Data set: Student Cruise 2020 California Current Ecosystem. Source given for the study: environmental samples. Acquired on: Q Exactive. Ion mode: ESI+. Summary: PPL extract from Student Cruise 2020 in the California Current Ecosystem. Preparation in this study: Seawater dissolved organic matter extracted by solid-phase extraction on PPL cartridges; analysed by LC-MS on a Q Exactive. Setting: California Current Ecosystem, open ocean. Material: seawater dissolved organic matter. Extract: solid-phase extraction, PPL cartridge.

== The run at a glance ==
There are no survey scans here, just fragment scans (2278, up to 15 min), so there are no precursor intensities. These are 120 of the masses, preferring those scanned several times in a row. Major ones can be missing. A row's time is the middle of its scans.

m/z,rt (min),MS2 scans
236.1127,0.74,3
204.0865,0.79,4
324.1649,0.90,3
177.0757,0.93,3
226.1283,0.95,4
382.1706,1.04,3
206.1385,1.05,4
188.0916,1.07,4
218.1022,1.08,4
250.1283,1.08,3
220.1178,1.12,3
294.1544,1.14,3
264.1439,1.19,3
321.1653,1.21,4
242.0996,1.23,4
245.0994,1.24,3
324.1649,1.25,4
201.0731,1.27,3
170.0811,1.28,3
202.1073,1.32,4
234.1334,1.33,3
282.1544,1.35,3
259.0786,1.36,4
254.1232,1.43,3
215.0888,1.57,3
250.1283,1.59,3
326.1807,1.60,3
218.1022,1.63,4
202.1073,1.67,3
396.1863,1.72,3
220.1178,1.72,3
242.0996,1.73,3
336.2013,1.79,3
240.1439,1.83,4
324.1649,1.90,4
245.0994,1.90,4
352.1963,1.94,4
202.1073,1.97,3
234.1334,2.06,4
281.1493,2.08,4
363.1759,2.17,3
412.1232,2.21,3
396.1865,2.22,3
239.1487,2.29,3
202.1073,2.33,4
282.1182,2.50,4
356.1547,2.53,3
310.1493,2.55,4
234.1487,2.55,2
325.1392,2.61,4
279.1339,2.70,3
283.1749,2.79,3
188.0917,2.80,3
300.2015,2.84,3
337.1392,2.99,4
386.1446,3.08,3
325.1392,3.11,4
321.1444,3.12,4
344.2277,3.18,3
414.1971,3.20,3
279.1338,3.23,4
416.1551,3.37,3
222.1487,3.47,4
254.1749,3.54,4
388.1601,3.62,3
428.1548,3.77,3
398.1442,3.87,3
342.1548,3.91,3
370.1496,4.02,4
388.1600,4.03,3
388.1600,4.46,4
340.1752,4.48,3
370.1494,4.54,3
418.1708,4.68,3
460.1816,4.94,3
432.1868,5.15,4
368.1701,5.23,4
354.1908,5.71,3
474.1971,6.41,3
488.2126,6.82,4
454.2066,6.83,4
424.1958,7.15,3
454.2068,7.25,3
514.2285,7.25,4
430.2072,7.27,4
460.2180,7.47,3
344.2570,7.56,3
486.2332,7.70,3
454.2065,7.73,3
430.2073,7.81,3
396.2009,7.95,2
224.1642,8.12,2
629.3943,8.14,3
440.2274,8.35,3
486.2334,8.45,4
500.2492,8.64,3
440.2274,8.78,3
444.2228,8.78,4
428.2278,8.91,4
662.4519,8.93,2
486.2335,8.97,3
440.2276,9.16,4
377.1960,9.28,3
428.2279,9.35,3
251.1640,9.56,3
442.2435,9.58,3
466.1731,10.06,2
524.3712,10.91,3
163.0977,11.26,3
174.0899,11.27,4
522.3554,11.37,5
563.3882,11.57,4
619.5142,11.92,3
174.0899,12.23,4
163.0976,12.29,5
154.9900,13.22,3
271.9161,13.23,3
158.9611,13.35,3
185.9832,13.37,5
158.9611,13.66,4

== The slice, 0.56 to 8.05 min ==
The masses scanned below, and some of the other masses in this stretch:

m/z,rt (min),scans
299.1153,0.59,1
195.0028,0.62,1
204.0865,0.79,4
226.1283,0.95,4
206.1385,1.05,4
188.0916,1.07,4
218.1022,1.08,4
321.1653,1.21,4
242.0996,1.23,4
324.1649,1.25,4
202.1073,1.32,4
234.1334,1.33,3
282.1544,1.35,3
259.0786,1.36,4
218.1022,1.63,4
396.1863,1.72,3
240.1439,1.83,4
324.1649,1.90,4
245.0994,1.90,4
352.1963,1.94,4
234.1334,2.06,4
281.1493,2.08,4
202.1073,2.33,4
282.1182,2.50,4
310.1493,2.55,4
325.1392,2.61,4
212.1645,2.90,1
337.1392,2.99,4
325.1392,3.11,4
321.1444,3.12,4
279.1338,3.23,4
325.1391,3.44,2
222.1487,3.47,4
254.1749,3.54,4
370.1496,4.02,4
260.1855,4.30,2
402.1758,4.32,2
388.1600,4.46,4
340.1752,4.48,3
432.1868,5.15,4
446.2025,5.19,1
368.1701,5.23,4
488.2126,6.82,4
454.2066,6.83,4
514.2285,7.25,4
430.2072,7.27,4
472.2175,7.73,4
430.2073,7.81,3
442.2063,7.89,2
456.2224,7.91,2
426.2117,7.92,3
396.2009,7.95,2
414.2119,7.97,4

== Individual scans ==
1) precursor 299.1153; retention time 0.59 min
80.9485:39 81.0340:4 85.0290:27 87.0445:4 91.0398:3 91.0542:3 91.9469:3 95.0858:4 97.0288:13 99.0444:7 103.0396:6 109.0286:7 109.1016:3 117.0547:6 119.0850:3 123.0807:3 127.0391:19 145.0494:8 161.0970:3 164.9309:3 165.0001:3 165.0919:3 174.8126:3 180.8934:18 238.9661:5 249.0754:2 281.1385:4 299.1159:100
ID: Low-mass fragments fit 165.0919 C10H13O2+, 127.0391 C6H7O3+, 123.0807 C8H11O+, 117.0547 C5H9O3+, 109.1016 C8H13+, 109.0286 C6H5O2+, 103.0396 C4H7O3+, 99.0444 C5H7O2+, 97.0288 C5H5O2+, 95.0858 C7H11+, 91.0542 C7H7+, 87.0445 C4H7O2+, 85.0290 C4H5O2+, 81.0340 C5H5O+. Formula: undetermined. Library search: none.

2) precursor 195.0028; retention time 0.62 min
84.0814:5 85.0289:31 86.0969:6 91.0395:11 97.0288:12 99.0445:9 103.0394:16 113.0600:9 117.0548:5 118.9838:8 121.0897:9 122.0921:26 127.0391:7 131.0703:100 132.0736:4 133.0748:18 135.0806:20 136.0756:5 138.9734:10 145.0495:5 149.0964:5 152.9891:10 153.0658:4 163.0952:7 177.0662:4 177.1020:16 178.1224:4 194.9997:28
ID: Formula: undetermined. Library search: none.

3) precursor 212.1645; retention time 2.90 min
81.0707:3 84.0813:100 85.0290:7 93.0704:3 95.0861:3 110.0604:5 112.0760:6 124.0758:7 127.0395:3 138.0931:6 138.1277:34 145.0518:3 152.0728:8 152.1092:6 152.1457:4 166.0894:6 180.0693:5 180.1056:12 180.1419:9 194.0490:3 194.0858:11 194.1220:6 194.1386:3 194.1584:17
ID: Ranked ion formulas (unconfirmed): C12H22NO2+, score 0.51. Assuming C12H22NO2+: assigned ions: 138.1277 C9H16N+, 124.0758 C7H10NO+, 112.0760 C6H10NO+, 110.0604 C6H8NO+, 85.0290 C4H5O2+, 84.0813 C5H10N+. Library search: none.

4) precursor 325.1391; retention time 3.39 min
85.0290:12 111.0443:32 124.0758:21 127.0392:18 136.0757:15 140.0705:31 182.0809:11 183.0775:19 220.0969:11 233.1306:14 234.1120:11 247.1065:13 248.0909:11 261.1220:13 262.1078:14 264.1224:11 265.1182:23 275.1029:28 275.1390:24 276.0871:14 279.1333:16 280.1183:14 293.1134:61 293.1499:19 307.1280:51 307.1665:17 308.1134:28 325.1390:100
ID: The ion is C15H21N2O6+.
Annotated peaks: 325.1390 = C15H21N2O6+ precursor | 308.1134 = C15H18NO6+ (NH3 lost) | 293.1134 = C14H17N2O5+ (CH4O lost) | 280.1183 = C14H18NO5+ (CH3NO lost) | 276.0871 = C14H14NO5+ | 275.1029 = C14H15N2O4+ | 265.1182 = C13H17N2O4+ (C2H4O2 lost) | 262.1078 = C14H16NO4+ (CH5NO2 lost) | 220.0969 = C12H14NO3+ | 183.0775 = C8H11N2O3+ | 182.0809 = C9H12NO3+ | 140.0705 = C7H10NO2+ | 136.0757 = C8H10NO+ | 127.0392 = C6H7O3+ | 124.0758 = C7H10NO+ | 111.0443 = C6H7O2+ | 85.0290 = C4H5O2+

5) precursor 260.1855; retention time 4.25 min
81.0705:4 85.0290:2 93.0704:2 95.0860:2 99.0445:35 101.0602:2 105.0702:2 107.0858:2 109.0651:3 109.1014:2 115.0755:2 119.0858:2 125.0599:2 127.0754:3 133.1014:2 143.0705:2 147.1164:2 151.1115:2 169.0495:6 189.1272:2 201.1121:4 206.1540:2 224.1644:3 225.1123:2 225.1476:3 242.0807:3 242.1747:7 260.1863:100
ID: The ion is C13H26NO4+.
Annotated peaks: 260.1863 = C13H26NO4+ precursor | 242.1747 = C13H24NO3+ (H2O lost) | 224.1644 = C13H22NO2+ (2 H2O lost) | 206.1540 = C13H20NO+ (3 H2O lost) | 201.1121 = C10H17O4+ (C3H9N lost) | 189.1272 = C13H17O+ | 151.1115 = C10H15O+ | 147.1164 = C11H15+ | 143.0705 = C7H11O3+ | 133.1014 = C10H13+ | 127.0754 = C7H11O2+ | 125.0599 = C7H9O2+ | 119.0858 = C9H11+ | 115.0755 = C6H11O2+ | 109.1014 = C8H13+ | 109.0651 = C7H9O+ | 107.0858 = C8H11+ | 105.0702 = C8H9+ | 101.0602 = C5H9O2+ | 99.0445 = C5H7O2+ | 95.0860 = C7H11+ | 93.0704 = C7H9+ | 85.0290 = C4H5O2+ | 81.0705 = C6H9+

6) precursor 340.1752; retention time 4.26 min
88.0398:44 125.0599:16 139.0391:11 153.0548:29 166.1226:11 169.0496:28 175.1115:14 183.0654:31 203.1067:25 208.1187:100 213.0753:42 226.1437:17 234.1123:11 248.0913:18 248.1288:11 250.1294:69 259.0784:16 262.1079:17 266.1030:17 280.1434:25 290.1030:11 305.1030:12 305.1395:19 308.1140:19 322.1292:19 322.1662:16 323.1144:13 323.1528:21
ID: The ion is C17H26NO6+.
Annotated peaks: 322.1662 = C17H24NO5+ (H2O lost) | 305.1395 = C17H21O5+ (H2O + NH3 lost) | 266.1030 = C13H16NO5+ (C4H10O lost) | 262.1079 = C14H16NO4+ | 250.1294 = C10H20NO6+ (C7H6 lost) | 248.1288 = C14H18NO3+ (C3H8O3 lost) | 234.1123 = C13H16NO3+ | 226.1437 = C12H20NO3+ | 213.0753 = C10H13O5+ | 208.1187 = C8H18NO5+ | 203.1067 = C13H15O2+ | 183.0654 = C9H11O4+ | 175.1115 = C12H15O+ | 169.0496 = C8H9O4+ | 166.1226 = C10H16NO+ | 153.0548 = C8H9O3+ | 139.0391 = C7H7O3+ | 125.0599 = C7H9O2+ | 88.0398 = C3H6NO2+

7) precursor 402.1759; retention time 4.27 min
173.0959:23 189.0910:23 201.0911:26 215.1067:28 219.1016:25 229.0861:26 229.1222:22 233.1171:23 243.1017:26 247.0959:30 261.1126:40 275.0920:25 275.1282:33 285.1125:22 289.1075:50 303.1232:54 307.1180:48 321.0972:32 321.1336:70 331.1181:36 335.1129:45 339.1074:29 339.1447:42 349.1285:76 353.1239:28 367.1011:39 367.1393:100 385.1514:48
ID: C18H28NO9+; most likely C18H24O9 as [M+NH4]+. No structure assigned.
Annotated peaks: 385.1514 = C18H25O9+ (NH3 lost) | 367.1393 = C18H23O8+ (H2O + NH3 lost) | 353.1239 = C17H21O8+ | 349.1285 = C18H21O7+ (2 H2O + NH3 lost) | 339.1447 = C17H23O7+ (CH5NO2 lost) | 339.1074 = C16H19O8+ | 335.1129 = C17H19O7+ | 331.1181 = C18H19O6+ | 321.1336 = C17H21O6+ | 321.0972 = C16H17O7+ | 307.1180 = C16H19O6+ | 303.1232 = C17H19O5+ | 289.1075 = C16H17O5+ | 285.1125 = C17H17O4+ | 275.1282 = C16H19O4+ | 275.0920 = C15H15O5+ | 261.1126 = C15H17O4+ | 243.1017 = C15H15O3+ | 233.1171 = C14H17O3+ | 229.1222 = C15H17O2+ | 219.1016 = C13H15O3+ | 215.1067 = C14H15O2+ | 201.0911 = C13H13O2+ | 189.0910 = C12H13O2+ | 173.0959 = C12H13O+

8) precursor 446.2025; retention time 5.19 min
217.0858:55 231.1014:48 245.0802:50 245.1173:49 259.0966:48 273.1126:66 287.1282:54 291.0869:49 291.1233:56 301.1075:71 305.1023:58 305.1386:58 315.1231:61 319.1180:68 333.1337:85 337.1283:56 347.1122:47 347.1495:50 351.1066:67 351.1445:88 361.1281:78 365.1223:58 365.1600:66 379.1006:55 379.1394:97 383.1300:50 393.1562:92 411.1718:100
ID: C20H32NO10+; most likely C20H28O10 as [M+NH4]+. No structure assigned.
Annotated peaks: 393.1562 = C20H25O8+ (2 H2O + NH3 lost) | 379.1394 = C19H23O8+ | 365.1600 = C19H25O7+ | 361.1281 = C19H21O7+ | 351.1445 = C18H23O7+ | 347.1495 = C19H23O6+ | 337.1283 = C17H21O7+ | 333.1337 = C18H21O6+ | 319.1180 = C17H19O6+ | 315.1231 = C18H19O5+ | 305.1386 = C17H21O5+ | 301.1075 = C17H17O5+ | 287.1282 = C17H19O4+ | 245.1173 = C15H17O3+ | 231.1014 = C14H15O3+ | 217.0858 = C13H13O3+

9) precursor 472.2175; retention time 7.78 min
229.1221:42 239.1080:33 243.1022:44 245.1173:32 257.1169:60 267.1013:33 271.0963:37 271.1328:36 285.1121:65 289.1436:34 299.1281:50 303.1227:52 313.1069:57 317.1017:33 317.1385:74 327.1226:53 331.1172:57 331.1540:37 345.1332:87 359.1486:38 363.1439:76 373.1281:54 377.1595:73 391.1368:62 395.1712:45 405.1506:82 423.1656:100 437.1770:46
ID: C22H34NO10+; most likely C22H30O10 as [M+NH4]+. No structure assigned.
Annotated peaks: 423.1656 = C21H27O9+ | 395.1712 = C20H27O8+ (C2H7NO2 lost) | 377.1595 = C20H25O7+ | 373.1281 = C20H21O7+ | 363.1439 = C19H23O7+ | 345.1332 = C19H21O6+ | 331.1540 = C19H23O5+ | 327.1226 = C19H19O5+ | 289.1436 = C17H21O4+ | 257.1169 = C16H17O3+ | 245.1173 = C15H17O3+ | 243.1022 = C15H15O3+ | 239.1080 = C16H15O2+ | 229.1221 = C15H17O2+

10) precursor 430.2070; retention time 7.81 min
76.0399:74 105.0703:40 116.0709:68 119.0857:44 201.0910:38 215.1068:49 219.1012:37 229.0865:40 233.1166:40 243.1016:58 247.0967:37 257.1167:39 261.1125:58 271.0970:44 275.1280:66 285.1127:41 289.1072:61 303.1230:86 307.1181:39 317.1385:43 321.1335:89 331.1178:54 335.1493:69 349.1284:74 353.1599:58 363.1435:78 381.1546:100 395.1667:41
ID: The ion is C20H32NO9+.
Annotated peaks: 381.1546 = C19H25O8+ | 353.1599 = C18H25O7+ (C2H7NO2 lost) | 349.1284 = C18H21O7+ | 335.1493 = C18H23O6+ | 331.1178 = C18H19O6+ | 321.1335 = C17H21O6+ | 317.1385 = C18H21O5+ | 303.1230 = C17H19O5+ | 285.1127 = C17H17O4+ | 229.0865 = C14H13O3+ | 219.1012 = C13H15O3+ | 215.1068 = C14H15O2+ | 201.0910 = C13H13O2+ | 119.0857 = C9H11+ | 105.0703 = C8H9+

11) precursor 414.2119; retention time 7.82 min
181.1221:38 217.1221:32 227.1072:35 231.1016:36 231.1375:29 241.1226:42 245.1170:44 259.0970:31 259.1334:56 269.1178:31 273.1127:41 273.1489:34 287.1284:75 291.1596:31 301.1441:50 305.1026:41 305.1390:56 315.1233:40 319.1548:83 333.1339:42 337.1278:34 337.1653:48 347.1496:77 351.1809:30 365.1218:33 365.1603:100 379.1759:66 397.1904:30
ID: C20H32NO8+; most likely C20H28O8 as [M+NH4]+. No structure assigned.
Annotated peaks: 379.1759 = C20H27O7+ (H2O + NH3 lost) | 365.1603 = C19H25O7+ | 351.1809 = C19H27O6+ (CH5NO2 lost) | 347.1496 = C19H23O6+ | 337.1653 = C18H25O6+ (C2H7NO2 lost) | 333.1339 = C18H21O6+ | 319.1548 = C18H23O5+ | 315.1233 = C18H19O5+ | 305.1390 = C17H21O5+ | 301.1441 = C18H21O4+ | 291.1596 = C17H23O4+ | 287.1284 = C17H19O4+ | 273.1489 = C17H21O3+ | 269.1178 = C17H17O3+ | 227.1072 = C15H15O2+ | 217.1221 = C14H17O2+ | 181.1221 = C11H17O2+

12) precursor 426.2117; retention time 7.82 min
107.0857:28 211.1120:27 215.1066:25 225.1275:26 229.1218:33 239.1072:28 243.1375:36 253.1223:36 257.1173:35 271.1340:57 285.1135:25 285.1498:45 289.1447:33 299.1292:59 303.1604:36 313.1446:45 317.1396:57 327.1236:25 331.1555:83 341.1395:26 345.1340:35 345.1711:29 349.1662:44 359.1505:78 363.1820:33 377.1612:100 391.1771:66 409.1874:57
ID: C21H32NO8+; most likely C21H28O8 as [M+NH4]+. No structure assigned.
Annotated peaks: 409.1874 = C21H29O8+ (NH3 lost) | 391.1771 = C21H27O7+ (H2O + NH3 lost) | 377.1612 = C20H25O7+ | 363.1820 = C20H27O6+ (CH5NO2 lost) | 359.1505 = C20H23O6+ | 349.1662 = C19H25O6+ (C2H7NO2 lost) | 345.1711 = C20H25O5+ | 345.1340 = C19H21O6+ | 341.1395 = C20H21O5+ | 331.1555 = C19H23O5+ | 327.1236 = C19H19O5+ | 317.1396 = C18H21O5+ | 313.1446 = C19H21O4+ | 303.1604 = C18H23O4+ | 299.1292 = C18H19O4+ | 289.1447 = C17H21O4+ | 285.1498 = C18H21O3+ | 225.1275 = C16H17O+ | 215.1066 = C14H15O2+ | 211.1120 = C15H15O+ | 107.0857 = C8H11+

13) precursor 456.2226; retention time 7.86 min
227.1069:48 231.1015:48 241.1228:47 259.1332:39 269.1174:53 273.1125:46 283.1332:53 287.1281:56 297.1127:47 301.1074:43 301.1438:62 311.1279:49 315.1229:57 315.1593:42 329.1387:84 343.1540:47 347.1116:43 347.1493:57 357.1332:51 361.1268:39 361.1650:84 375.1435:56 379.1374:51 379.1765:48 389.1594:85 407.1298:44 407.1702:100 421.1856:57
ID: C22H34NO9+; most likely C22H30O9 as [M+NH4]+. No structure assigned.
Annotated peaks: 421.1856 = C22H29O8+ (H2O + NH3 lost) | 407.1702 = C21H27O8+ | 389.1594 = C21H25O7+ | 379.1765 = C20H27O7+ (C2H7NO2 lost) | 361.1650 = C20H25O6+ | 357.1332 = C20H21O6+ | 347.1493 = C19H23O6+ | 343.1540 = C20H23O5+ | 329.1387 = C19H21O5+ | 315.1593 = C19H23O4+ | 311.1279 = C19H19O4+ | 259.1332 = C16H19O3+ | 241.1228 = C16H17O2+ | 231.1015 = C14H15O3+ | 227.1069 = C15H15O2+

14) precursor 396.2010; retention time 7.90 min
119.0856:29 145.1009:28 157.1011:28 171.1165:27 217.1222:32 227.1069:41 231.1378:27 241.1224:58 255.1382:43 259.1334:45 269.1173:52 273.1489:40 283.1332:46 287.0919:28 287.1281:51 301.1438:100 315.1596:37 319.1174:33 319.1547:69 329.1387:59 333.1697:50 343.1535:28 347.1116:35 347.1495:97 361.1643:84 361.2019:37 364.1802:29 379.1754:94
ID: C20H30NO7+; most likely C20H26O7 as [M+NH4]+. No structure assigned.
Annotated peaks: 379.1754 = C20H27O7+ (NH3 lost) | 347.1495 = C19H23O6+ | 333.1697 = C19H25O5+ (CH5NO2 lost) | 329.1387 = C19H21O5+ | 319.1547 = C18H23O5+ (C2H7NO2 lost) | 315.1596 = C19H23O4+ | 301.1438 = C18H21O4+ | 287.1281 = C17H19O4+ | 283.1332 = C18H19O3+ | 273.1489 = C17H21O3+ | 269.1173 = C17H17O3+ | 259.1334 = C16H19O3+ | 255.1382 = C17H19O2+ | 231.1378 = C15H19O2+ | 217.1222 = C14H17O2+ | 171.1165 = C13H15+ | 157.1011 = C12H13+ | 145.1009 = C11H13+ | 119.0856 = C9H11+

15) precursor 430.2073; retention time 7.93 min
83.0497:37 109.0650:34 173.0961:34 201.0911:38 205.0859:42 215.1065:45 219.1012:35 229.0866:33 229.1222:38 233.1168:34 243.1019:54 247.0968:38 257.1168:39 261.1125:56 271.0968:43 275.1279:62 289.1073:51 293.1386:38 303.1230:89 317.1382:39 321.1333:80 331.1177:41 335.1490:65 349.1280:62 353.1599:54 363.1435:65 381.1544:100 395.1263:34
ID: C20H32NO9+; most likely C20H28O9 as [M+NH4]+. No structure assigned.
Annotated peaks: 381.1544 = C19H25O8+ | 353.1599 = C18H25O7+ (C2H7NO2 lost) | 335.1490 = C18H23O6+ | 331.1177 = C18H19O6+ | 321.1333 = C17H21O6+ | 317.1382 = C18H21O5+ | 303.1230 = C17H19O5+ | 293.1386 = C16H21O5+ | 229.1222 = C15H17O2+ | 229.0866 = C14H13O3+ | 219.1012 = C13H15O3+ | 215.1065 = C14H15O2+ | 205.0859 = C12H13O3+ | 201.0911 = C13H13O2+ | 173.0961 = C12H13O+ | 109.0650 = C7H9O+ | 83.0497 = C5H7O+

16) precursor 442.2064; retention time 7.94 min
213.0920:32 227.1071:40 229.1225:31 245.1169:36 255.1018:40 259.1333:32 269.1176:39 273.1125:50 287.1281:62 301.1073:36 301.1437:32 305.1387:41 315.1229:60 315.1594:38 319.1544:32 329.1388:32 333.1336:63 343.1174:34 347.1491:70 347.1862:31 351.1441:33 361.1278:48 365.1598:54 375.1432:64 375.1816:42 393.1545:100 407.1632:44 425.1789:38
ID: C21H32NO9+; most likely C21H28O9 as [M+NH4]+. No structure assigned.
Annotated peaks: 393.1545 = C20H25O8+ | 365.1598 = C19H25O7+ (C2H7NO2 lost) | 351.1441 = C18H23O7+ (C3H9NO2 lost) | 347.1862 = C20H27O5+ (CH5NO4 lost) | 347.1491 = C19H23O6+ | 333.1336 = C18H21O6+ | 329.1388 = C19H21O5+ | 319.1544 = C18H23O5+ | 315.1594 = C19H23O4+ | 315.1229 = C18H19O5+ | 305.1387 = C17H21O5+ | 301.1437 = C18H21O4+ | 259.1333 = C16H19O3+ | 245.1169 = C15H17O3+ | 229.1225 = C15H17O2+ | 227.1071 = C15H15O2+ | 213.0920 = C14H13O2+

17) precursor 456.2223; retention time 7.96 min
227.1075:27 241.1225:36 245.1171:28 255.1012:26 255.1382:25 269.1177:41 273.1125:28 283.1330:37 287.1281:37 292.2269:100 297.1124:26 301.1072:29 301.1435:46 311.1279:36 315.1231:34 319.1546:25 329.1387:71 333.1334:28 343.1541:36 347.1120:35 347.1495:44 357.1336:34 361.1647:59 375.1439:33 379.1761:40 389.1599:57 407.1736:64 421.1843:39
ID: The ion is C22H34NO9+.
Annotated peaks: 389.1599 = C21H25O7+ | 379.1761 = C20H27O7+ (C2H7NO2 lost) | 375.1439 = C20H23O7+ | 361.1647 = C20H25O6+ | 357.1336 = C20H21O6+ | 347.1495 = C19H23O6+ | 343.1541 = C20H23O5+ | 329.1387 = C19H21O5+ | 319.1546 = C18H23O5+ | 311.1279 = C19H19O4+ | 292.2269 = C18H30NO2+ | 245.1171 = C15H17O3+ | 241.1225 = C16H17O2+ | 227.1075 = C15H15O2+

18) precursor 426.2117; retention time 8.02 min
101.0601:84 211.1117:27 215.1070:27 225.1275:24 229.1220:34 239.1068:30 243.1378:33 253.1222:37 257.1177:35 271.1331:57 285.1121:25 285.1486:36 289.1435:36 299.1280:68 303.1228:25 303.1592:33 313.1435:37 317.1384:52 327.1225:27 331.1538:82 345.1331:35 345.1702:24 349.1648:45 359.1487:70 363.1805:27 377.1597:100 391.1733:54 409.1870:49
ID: C21H32NO8+; most likely C21H28O8 as [M+NH4]+. No structure assigned.
Annotated peaks: 409.1870 = C21H29O8+ (NH3 lost) | 377.1597 = C20H25O7+ | 363.1805 = C20H27O6+ (CH5NO2 lost) | 349.1648 = C19H25O6+ (C2H7NO2 lost) | 345.1702 = C20H25O5+ | 345.1331 = C19H21O6+ | 317.1384 = C18H21O5+ | 313.1435 = C19H21O4+ | 303.1592 = C18H23O4+ | 299.1280 = C18H19O4+ | 289.1435 = C17H21O4+ | 285.1486 = C18H21O3+ | 243.1378 = C16H19O2+ | 229.1220 = C15H17O2+ | 225.1275 = C16H17O+ | 215.1070 = C14H15O2+ | 211.1117 = C15H15O+ | 101.0601 = C5H9O2+

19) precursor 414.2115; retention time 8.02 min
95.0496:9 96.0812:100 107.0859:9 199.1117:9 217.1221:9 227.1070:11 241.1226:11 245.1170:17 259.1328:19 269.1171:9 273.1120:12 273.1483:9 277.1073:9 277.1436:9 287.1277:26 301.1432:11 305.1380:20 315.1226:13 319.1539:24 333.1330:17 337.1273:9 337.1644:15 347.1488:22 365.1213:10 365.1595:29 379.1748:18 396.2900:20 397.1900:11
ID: The ion is C20H32NO8+.
Annotated peaks: 365.1595 = C19H25O7+ | 347.1488 = C19H23O6+ | 319.1539 = C18H23O5+ | 315.1226 = C18H19O5+ | 287.1277 = C17H19O4+ | 277.1436 = C16H21O4+ | 273.1483 = C17H21O3+ | 269.1171 = C17H17O3+ | 227.1070 = C15H15O2+ | 217.1221 = C14H17O2+ | 199.1117 = C14H15O+ | 107.0859 = C8H11+ | 95.0496 = C6H7O+

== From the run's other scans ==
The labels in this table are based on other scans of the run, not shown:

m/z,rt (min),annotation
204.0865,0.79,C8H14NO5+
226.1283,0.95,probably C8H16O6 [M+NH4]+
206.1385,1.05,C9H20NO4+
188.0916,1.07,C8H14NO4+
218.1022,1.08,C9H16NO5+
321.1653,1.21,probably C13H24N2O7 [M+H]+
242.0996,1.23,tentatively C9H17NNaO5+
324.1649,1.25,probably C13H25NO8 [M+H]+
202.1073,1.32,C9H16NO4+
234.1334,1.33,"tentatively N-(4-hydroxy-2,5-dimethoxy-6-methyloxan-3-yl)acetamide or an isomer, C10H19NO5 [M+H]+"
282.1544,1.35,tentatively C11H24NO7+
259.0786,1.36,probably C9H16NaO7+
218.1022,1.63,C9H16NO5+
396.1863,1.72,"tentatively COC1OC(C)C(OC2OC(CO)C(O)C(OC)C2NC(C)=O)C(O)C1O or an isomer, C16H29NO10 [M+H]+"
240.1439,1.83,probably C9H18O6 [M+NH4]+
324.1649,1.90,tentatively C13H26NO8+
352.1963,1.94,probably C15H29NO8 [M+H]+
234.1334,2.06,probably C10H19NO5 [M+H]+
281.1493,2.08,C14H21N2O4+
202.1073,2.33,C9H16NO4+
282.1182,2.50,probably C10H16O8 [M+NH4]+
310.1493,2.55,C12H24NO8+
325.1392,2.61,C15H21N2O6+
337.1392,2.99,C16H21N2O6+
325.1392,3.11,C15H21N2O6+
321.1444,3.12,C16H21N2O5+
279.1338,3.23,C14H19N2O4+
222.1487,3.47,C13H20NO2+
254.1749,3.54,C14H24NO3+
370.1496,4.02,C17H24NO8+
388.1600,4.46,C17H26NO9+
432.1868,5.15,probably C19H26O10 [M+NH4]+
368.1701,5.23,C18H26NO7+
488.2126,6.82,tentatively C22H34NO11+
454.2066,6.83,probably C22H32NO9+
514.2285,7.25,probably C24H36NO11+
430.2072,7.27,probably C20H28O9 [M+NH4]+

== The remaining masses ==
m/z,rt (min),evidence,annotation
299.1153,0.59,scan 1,unassigned
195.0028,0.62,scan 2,unassigned
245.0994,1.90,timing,probably [M+Na]+ of the molecule that gives 240.1439 (C9H18O6)
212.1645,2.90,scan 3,unassigned
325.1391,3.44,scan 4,C15H21N2O6+
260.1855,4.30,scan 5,C13H26NO4+
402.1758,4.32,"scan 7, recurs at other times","probably C18H24O9 [M+NH4]+ (perhaps background, or a peak's tail)"
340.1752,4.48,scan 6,C17H26NO6+
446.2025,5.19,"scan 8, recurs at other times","probably C20H28O10 [M+NH4]+ (perhaps background, or a peak's tail)"
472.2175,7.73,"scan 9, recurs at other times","probably C22H30O10 [M+NH4]+ (perhaps background, or a peak's tail)"
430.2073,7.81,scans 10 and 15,probably C20H28O9 [M+NH4]+
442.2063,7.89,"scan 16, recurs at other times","probably C21H28O9 [M+NH4]+ (perhaps background, or a peak's tail)"
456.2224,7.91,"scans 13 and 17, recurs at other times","probably C22H30O9 [M+NH4]+ (perhaps background, or a peak's tail)"
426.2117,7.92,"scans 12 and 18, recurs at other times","probably C21H28O8 [M+NH4]+ (perhaps background, or a peak's tail)"
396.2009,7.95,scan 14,probably C20H26O7 [M+NH4]+
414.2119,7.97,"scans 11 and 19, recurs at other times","probably C20H28O8 [M+NH4]+ (perhaps background, or a peak's tail)"

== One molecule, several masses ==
- At 1.83 min, 2 masses probably come from one molecule, C9H18O6: 240.1439 [M+NH4]+ and 245.0994 [M+Na]+.